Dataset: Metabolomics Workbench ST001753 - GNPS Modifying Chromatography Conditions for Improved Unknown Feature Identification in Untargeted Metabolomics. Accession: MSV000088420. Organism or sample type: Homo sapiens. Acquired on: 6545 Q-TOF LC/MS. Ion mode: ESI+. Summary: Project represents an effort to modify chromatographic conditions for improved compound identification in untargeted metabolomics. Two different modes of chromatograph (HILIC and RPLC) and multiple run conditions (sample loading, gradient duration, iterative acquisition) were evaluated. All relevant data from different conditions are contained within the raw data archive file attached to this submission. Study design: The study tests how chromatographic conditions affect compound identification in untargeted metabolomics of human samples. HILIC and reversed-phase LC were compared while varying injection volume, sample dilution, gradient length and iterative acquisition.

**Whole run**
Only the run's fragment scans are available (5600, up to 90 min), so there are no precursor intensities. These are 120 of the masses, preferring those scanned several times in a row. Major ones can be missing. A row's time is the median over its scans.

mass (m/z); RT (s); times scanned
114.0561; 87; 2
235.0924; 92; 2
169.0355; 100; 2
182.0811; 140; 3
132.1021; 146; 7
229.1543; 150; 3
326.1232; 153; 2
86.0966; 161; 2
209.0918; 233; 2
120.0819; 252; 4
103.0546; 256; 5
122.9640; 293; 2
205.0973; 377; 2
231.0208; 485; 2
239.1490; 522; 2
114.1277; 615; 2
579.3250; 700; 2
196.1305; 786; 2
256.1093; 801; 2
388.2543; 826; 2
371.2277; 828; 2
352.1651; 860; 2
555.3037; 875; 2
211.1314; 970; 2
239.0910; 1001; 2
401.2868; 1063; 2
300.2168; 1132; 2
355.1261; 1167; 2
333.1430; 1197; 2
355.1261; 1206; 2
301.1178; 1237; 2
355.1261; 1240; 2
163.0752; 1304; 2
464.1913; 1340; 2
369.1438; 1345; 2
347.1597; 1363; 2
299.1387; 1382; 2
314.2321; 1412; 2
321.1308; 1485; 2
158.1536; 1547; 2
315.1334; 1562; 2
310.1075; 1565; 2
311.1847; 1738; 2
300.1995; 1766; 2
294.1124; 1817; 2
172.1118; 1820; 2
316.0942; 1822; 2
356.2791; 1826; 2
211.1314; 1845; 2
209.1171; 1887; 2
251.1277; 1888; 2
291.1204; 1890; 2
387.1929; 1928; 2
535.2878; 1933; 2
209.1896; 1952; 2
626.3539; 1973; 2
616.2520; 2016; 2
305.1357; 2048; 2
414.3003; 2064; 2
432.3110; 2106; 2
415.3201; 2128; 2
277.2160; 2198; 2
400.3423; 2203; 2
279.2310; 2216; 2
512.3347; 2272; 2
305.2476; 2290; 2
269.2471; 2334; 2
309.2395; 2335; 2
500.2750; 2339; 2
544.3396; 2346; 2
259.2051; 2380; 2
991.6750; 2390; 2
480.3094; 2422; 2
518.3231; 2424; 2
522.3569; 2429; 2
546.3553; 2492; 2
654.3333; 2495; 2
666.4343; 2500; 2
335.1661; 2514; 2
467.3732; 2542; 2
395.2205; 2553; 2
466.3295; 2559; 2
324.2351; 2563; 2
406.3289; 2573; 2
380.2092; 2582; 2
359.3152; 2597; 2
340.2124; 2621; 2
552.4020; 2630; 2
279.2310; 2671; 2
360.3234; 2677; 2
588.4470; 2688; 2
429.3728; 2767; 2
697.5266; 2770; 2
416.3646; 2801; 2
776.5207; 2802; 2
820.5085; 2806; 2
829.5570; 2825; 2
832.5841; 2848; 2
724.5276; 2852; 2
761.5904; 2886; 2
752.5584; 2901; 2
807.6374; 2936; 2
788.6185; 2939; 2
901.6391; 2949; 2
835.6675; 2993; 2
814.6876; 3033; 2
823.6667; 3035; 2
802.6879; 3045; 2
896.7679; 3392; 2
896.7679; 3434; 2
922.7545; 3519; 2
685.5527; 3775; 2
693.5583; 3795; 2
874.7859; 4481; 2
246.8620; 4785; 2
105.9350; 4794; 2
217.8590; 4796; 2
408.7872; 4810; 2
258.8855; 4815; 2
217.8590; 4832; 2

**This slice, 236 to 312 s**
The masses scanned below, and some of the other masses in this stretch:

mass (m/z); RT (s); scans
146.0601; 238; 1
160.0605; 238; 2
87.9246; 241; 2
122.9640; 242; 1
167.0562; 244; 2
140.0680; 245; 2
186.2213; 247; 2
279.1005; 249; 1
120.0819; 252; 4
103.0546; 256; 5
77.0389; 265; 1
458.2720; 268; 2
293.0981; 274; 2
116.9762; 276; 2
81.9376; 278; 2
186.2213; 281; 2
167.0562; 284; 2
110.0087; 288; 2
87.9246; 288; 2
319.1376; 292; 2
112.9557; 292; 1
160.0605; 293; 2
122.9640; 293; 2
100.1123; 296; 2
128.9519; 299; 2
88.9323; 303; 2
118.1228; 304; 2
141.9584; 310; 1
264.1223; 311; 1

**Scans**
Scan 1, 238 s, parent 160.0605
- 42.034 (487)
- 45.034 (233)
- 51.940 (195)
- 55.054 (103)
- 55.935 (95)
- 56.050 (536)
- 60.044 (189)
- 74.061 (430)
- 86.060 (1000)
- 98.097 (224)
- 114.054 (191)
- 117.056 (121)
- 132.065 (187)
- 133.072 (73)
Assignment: The ion is C6H10NO4+. Class: Carboxylic acids and derivatives.
Peaks: 42.034: C2H4N+; 45.034: C2H5O+; 55.054: C4H7+; 56.050: C3H6N+; 60.044: C2H6NO+; 74.061: C3H8NO+ loss of C3H2O3; 86.060: C4H8NO+ loss of C2H2O3; 114.054: C5H8NO2+ loss of CH2O2; 132.065: C5H10NO3+ loss of CO

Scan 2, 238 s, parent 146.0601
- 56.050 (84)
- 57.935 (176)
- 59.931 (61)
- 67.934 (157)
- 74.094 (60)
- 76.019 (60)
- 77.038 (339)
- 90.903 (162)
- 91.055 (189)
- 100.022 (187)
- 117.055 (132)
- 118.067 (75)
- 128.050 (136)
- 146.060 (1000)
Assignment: The ion is C9H8NO+.

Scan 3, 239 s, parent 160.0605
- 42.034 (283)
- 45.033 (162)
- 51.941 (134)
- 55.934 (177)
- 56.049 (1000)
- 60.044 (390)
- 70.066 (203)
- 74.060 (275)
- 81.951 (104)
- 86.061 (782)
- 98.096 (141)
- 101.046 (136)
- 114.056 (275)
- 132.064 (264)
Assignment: C6H10NO4+; most likely C6H9NO4 as [M+H]+. No structure assigned. Class: Carboxylic acids and derivatives.
Ranked candidates: 2-(2-oxomorpholin-4-yl)acetic acid, O=C(O)CN1CCOC(=O)C1 as [M+H]+: 0.16; N-(2-hydroxyethyl)iminodiacetic acid, O=C(O)CN(CCO)CC(=O)O as [M+H-H2O]+: 0.16; 4-(2-hydroxyethyl)morpholine-2,5-dione, O=C1CN(CCO)C(=O)CO1 as [M+H]+: 0.07; other: 0.61
Peaks: 42.034: C2H4N+; 45.033: C2H5O+; 56.049: C3H6N+; 60.044: C2H6NO+; 70.066: C4H8N+ loss of C2H2O4; 74.060: C3H8NO+ loss of C3H2O3; 86.061: C4H8NO+ loss of C2H2O3; 114.056: C5H8NO2+ loss of CH2O2; 132.064: C5H10NO3+ loss of CO

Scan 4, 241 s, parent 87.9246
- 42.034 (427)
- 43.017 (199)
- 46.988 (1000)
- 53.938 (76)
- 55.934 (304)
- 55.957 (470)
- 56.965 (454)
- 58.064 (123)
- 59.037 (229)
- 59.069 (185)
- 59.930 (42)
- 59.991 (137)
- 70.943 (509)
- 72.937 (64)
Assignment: Likely inorganic or metal-containing ion.

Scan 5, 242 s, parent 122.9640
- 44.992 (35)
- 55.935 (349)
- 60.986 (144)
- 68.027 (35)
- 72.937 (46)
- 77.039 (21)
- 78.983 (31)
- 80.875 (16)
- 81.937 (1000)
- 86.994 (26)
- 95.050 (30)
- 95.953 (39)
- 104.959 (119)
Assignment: Likely inorganic or metal-containing ion.

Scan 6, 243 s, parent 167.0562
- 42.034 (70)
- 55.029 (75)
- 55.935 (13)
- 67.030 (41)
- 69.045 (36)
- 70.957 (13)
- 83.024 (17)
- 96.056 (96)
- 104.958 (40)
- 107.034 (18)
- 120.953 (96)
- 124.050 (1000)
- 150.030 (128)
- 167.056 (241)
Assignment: C6H7N4O2+; most likely C6H6N4O2 as [M+H]+. No structure assigned. Class: Imidazopyrimidines.
Ranked candidates for C6H6N4O2 [M+H]+: 9-Methylxanthine, Cn1cnc2c(=O)[nH]c(=O)[nH]c21: 0.06; 7-methylxanthine, Cn1cnc2nc(O)nc(O)c21: 0.05; 5-amino-3-methylimidazo[4,5-d][1,3]oxazin-7-one, Cn1cnc2c(=O)oc(N)nc21: 0.04; other: 0.85
Peaks: 42.034: C2H4N+; 55.029: C2H3N2+; 67.030: C3H3N2+; 96.056: C4H6N3+ loss of C2HNO2; 124.050: C5H6N3O+ loss of HNCO; 150.030: C6H4N3O2+ loss of NH3; 167.056: precursor

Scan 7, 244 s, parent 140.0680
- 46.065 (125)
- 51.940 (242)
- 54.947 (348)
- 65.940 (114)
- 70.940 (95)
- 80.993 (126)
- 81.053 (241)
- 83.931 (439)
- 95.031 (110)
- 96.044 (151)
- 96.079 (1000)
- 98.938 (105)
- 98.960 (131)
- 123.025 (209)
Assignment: Ion formula probably C5H11NNaO2+. This spectrum alone may not be enough to confirm it. Some main peaks are unassigned, so the spectrum may be mixed.

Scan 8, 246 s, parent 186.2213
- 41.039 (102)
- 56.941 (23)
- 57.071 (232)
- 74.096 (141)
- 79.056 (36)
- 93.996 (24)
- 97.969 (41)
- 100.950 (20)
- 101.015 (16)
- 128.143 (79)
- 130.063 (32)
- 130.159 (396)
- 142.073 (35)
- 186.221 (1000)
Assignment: The ion is C12H28N+. Class: Organonitrogen compounds.
Peaks: 41.039: C3H5+; 57.071: C4H9+; 74.096: C4H12N+; 128.143: C8H18N+ loss of C4H10; 130.159: C8H20N+ loss of C4H8; 186.221: precursor

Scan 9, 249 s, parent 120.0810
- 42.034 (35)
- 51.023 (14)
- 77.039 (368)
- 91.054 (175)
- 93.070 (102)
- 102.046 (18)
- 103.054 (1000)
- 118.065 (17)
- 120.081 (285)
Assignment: The ion is C8H10N+.
Peaks: 77.039: C6H5+ loss of C2H5N; 91.054: C7H7+ loss of CH3N; 93.070: C7H9+ loss of HCN; 103.054: C8H7+ loss of NH3; 120.081: precursor

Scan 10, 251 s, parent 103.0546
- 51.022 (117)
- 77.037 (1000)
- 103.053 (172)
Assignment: The ion is C8H7+.
Peaks: 51.022: C4H3+ loss of C4H4; 77.037: C6H5+ loss of C2H2

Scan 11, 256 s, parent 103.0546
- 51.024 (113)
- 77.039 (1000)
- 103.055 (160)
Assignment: The ion is C8H7+.
Peaks: 51.024: C4H3+ loss of C4H4; 77.039: C6H5+ loss of C2H2; 103.055: precursor

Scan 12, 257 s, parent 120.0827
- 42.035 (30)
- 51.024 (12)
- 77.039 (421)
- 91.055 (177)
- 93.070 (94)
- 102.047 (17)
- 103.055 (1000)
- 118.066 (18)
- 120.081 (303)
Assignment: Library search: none. No formula scored well. Losses from the precursor: NH3 to 103.055. Small ions: 103.055 C8H7+, 93.070 C7H9+, 91.055 C7H7+, 77.039 C6H5+.

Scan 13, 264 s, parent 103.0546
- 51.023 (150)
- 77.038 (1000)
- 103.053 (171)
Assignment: The ion is C8H7+.
Peaks: 51.023: C4H3+ loss of C4H4; 77.038: C6H5+ loss of C2H2; 103.053: precursor

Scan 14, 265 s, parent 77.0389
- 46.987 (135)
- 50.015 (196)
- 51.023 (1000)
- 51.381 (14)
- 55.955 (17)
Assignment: Ion formula probably C6H5+. May be an in-source fragment.
Peaks: 51.023: C4H3+ loss of C2H2

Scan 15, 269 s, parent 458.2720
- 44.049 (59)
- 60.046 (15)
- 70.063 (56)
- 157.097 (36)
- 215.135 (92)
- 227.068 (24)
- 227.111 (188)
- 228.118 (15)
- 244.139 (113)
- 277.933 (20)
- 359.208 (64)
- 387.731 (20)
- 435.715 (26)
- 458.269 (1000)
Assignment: C19H36N7O6+; most likely C19H35N7O6 as [M+H]+. No structure assigned. Class: Polypeptides.
Ranked candidates for C19H35N7O6 [M+H]+: CC(C)C(NC(=O)C1CCCN1C(=O)C(CCCNC(=N)N)NC(=O)C(N)CO)C(=O)O (in silico): 0.20; other: 0.80
Peaks: 44.049: C2H6N+; 157.097: C7H13N2O2+; 227.068: C10H7N6O+; 228.118: C6H18N3O6+; 244.139: C9H18N5O3+; 458.269: precursor

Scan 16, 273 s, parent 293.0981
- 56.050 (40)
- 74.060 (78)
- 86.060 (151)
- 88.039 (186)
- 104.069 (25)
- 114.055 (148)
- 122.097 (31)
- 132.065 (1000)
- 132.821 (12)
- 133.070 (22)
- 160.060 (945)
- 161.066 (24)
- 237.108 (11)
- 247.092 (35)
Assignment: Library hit: EDTA; C10H16N2O8; [M+H]+; O=C(O)CN(CCN(CC(=O)O)CC(=O)O)CC(=O)O. Class: Organic acids and derivatives > Carboxylic acids and derivatives.
Peaks: 56.050: C3H6N+; 74.060: C3H8NO+; 86.060: C4H8NO+; 88.039: C3H6NO2+; 104.069: C4H10NO2+; 114.055: C5H8NO2+; 132.065: C5H10NO3+; 160.060: C6H10NO4+ (*CCN(CC(=O)O)CC(=O)O); 247.092: C9H15N2O6+ loss of CH2O2

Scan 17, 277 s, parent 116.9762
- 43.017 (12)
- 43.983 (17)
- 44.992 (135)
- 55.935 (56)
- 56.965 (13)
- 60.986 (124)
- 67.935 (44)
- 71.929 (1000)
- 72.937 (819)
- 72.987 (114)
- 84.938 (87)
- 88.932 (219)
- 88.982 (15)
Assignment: Likely inorganic or metal-containing ion.

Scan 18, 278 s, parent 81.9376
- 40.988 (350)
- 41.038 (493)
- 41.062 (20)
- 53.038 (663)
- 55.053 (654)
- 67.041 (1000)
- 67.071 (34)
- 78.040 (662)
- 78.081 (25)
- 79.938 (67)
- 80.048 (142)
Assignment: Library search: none. No formula scored well.

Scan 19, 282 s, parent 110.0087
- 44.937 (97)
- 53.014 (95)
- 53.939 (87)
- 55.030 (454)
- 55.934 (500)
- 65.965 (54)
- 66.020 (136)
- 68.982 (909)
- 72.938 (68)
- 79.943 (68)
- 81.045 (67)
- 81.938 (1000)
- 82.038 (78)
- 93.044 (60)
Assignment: Likely inorganic or metal-containing ion.

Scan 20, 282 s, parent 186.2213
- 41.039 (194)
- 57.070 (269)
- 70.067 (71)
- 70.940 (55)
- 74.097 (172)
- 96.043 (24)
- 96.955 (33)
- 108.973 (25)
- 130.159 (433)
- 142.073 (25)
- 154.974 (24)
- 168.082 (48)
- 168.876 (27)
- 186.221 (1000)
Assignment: Ion formula probably C12H28N+. This spectrum alone may not be enough to confirm it.
Peaks: 41.039: C3H5+; 57.070: C4H9+; 74.097: C4H12N+; 130.159: C8H20N+ loss of C4H8; 186.221: precursor

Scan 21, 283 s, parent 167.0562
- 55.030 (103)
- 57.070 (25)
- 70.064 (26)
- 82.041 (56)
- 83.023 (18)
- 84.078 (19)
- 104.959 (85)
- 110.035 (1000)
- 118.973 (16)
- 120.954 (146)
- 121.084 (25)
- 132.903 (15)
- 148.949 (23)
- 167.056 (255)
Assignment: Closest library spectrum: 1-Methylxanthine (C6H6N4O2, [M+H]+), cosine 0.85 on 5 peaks; too weak to name it. Ranked ion formulas (unconfirmed): C6H7N4O2+ 0.43. Small ions: 55.030 C2H3N2+.

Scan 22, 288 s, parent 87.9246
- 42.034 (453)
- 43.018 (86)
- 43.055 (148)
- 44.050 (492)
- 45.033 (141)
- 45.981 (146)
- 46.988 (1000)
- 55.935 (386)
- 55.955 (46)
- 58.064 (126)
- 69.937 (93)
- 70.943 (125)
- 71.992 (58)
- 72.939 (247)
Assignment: Likely inorganic or metal-containing ion.

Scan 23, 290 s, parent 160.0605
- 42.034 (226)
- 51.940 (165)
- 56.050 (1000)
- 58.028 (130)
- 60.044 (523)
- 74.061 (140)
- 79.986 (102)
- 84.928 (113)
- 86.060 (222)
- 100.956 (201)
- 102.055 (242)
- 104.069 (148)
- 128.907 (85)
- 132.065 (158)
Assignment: C6H10NO4+; most likely C6H9NO4 as [M+H]+. No structure assigned. Class: Carboxylic acids and derivatives.
Ranked candidates: 2-(2-oxomorpholin-4-yl)acetic acid, O=C(O)CN1CCOC(=O)C1 as [M+H]+: 0.16; N-(2-hydroxyethyl)iminodiacetic acid, O=C(O)CN(CCO)CC(=O)O as [M+H-H2O]+: 0.16; 4-(2-hydroxyethyl)morpholine-2,5-dione, O=C1CN(CCO)C(=O)CO1 as [M+H]+: 0.07; other: 0.61
Peaks: 42.034: C2H4N+; 56.050: C3H6N+; 58.028: C2H4NO+; 60.044: C2H6NO+; 74.061: C3H8NO+ loss of C3H2O3; 86.060: C4H8NO+ loss of C2H2O3; 102.055: C4H8NO2+ loss of C2H2O2; 132.065: C5H10NO3+ loss of CO

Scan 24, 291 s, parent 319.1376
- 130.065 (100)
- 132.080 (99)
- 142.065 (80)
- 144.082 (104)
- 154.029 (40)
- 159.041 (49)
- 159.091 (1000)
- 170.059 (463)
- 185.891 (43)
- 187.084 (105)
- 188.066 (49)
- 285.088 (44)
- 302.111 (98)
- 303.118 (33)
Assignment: Likely Trp-Asn, NC(=O)CC(NC(=O)C(N)Cc1c[nH]c2ccccc12)C(=O)O or a close isomer (C15H18N4O4, [M+H]+). Class: Carboxylic acids and derivatives.
Peaks: 130.065: C9H8N+; 132.080: C9H10N+; 142.065: C10H8N+; 144.082: C10H10N+; 159.091: C10H11N2+; 188.066: C6H10N3O4+; 302.111: C15H16N3O4+ loss of NH3

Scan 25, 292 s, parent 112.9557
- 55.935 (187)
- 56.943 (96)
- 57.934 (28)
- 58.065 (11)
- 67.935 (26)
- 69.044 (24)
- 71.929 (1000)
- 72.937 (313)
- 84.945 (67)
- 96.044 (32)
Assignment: Likely inorganic or metal-containing ion.

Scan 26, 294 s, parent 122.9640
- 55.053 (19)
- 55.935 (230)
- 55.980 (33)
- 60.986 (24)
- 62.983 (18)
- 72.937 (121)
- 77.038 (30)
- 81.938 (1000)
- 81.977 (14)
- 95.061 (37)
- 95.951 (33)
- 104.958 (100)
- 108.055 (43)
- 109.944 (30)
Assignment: Likely inorganic or metal-containing ion.

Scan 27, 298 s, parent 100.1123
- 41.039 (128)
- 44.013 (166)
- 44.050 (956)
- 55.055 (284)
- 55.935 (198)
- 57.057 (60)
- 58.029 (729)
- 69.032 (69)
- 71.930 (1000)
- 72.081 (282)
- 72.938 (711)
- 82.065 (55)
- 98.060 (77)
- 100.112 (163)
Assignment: C6H14N+; most likely C6H13N as [M+H]+. No structure assigned. Some main peaks are unassigned, so the spectrum may be mixed.

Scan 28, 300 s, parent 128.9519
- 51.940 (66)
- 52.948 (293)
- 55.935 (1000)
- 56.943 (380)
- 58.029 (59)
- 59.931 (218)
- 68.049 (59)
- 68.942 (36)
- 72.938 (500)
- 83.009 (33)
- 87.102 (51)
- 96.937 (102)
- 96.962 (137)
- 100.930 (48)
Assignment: Likely inorganic or metal-containing ion.

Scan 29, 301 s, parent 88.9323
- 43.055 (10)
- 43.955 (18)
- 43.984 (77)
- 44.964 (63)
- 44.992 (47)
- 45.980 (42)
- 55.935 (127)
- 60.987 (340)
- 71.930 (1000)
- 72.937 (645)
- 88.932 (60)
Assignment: Likely inorganic or metal-containing ion.

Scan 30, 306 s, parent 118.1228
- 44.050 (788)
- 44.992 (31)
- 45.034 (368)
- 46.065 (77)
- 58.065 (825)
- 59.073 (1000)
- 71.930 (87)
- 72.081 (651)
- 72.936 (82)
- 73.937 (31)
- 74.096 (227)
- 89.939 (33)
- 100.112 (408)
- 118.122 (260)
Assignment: Likely N,N-Diethylethanolamine, CCN(CC)CCO (C6H15NO, [M+H]+). Class: Organonitrogen compounds.
Ranked candidates for C6H15NO [M+H]+: N,N-Diethylethanolamine, CCN(CC)CCO: 0.80; other: 0.20
Peaks: 44.050: C2H6N+ loss of C4H10O; 45.034: C2H5O+ loss of C4H11N; 46.065: C2H8N+ loss of C4H8O; 58.065: C3H8N+ loss of C3H8O; 72.081: C4H10N+ loss of C2H6O; 74.096: C4H12N+ loss of C2H4O; 100.112: C6H14N+ loss of H2O; 118.122: precursor

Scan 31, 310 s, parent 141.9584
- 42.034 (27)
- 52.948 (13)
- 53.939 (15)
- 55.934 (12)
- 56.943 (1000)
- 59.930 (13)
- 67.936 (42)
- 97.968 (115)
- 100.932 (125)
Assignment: Likely inorganic or metal-containing ion.

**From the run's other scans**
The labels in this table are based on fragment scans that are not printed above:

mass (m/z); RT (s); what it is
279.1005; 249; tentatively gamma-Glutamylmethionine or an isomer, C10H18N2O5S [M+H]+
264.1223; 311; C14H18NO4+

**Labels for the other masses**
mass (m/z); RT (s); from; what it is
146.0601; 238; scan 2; probably C9H8NO+
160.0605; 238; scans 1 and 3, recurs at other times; probably C6H9NO4 [M+H]+ (perhaps background, or a peak's tail)
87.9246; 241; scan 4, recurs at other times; probably an inorganic or metal-containing ion (perhaps background, or a peak's tail)
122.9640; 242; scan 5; probably an inorganic or metal-containing ion
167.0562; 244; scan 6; probably C6H6N4O2 [M+H]+
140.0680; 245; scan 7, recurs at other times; tentatively C5H11NNaO2+ (the spectrum may be mixed) (perhaps background, or a peak's tail)
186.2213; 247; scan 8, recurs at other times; C12H28N+ (perhaps background, or a peak's tail)
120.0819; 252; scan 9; C8H10N+
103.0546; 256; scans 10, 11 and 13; C8H7+
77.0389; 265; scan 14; tentatively C6H5+
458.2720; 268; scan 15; probably C19H35N7O6 [M+H]+
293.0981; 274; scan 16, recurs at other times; putatively EDTA, C10H16N2O8 [M+H]+, usually a lab contaminant (perhaps background, or a peak's tail)
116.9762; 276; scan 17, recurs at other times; probably an inorganic or metal-containing ion (perhaps background, or a peak's tail)
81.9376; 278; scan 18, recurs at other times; unassigned (perhaps background, or a peak's tail)
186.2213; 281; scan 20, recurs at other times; tentatively C12H28N+ (perhaps background, or a peak's tail)
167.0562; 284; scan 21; unassigned
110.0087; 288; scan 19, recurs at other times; probably an inorganic or metal-containing ion (perhaps background, or a peak's tail)
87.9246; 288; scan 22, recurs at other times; probably an inorganic or metal-containing ion (perhaps background, or a peak's tail)
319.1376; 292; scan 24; likely Trp-Asn or an isomer, C15H18N4O4 [M+H]+
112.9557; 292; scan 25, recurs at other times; probably an inorganic or metal-containing ion (perhaps background, or a peak's tail)
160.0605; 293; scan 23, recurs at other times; probably C6H9NO4 [M+H]+ (perhaps background, or a peak's tail)
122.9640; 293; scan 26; probably an inorganic or metal-containing ion
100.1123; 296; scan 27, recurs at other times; probably C6H13N [M+H]+ (the spectrum may be mixed) (perhaps background, or a peak's tail)
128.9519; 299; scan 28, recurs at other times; probably an inorganic or metal-containing ion (perhaps background, or a peak's tail)
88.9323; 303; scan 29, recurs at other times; probably an inorganic or metal-containing ion (perhaps background, or a peak's tail)
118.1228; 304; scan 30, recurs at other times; likely N,N-Diethylethanolamine, C6H15NO [M+H]+, usually a lab contaminant (perhaps background, or a peak's tail)
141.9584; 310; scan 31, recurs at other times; probably an inorganic or metal-containing ion (perhaps background, or a peak's tail)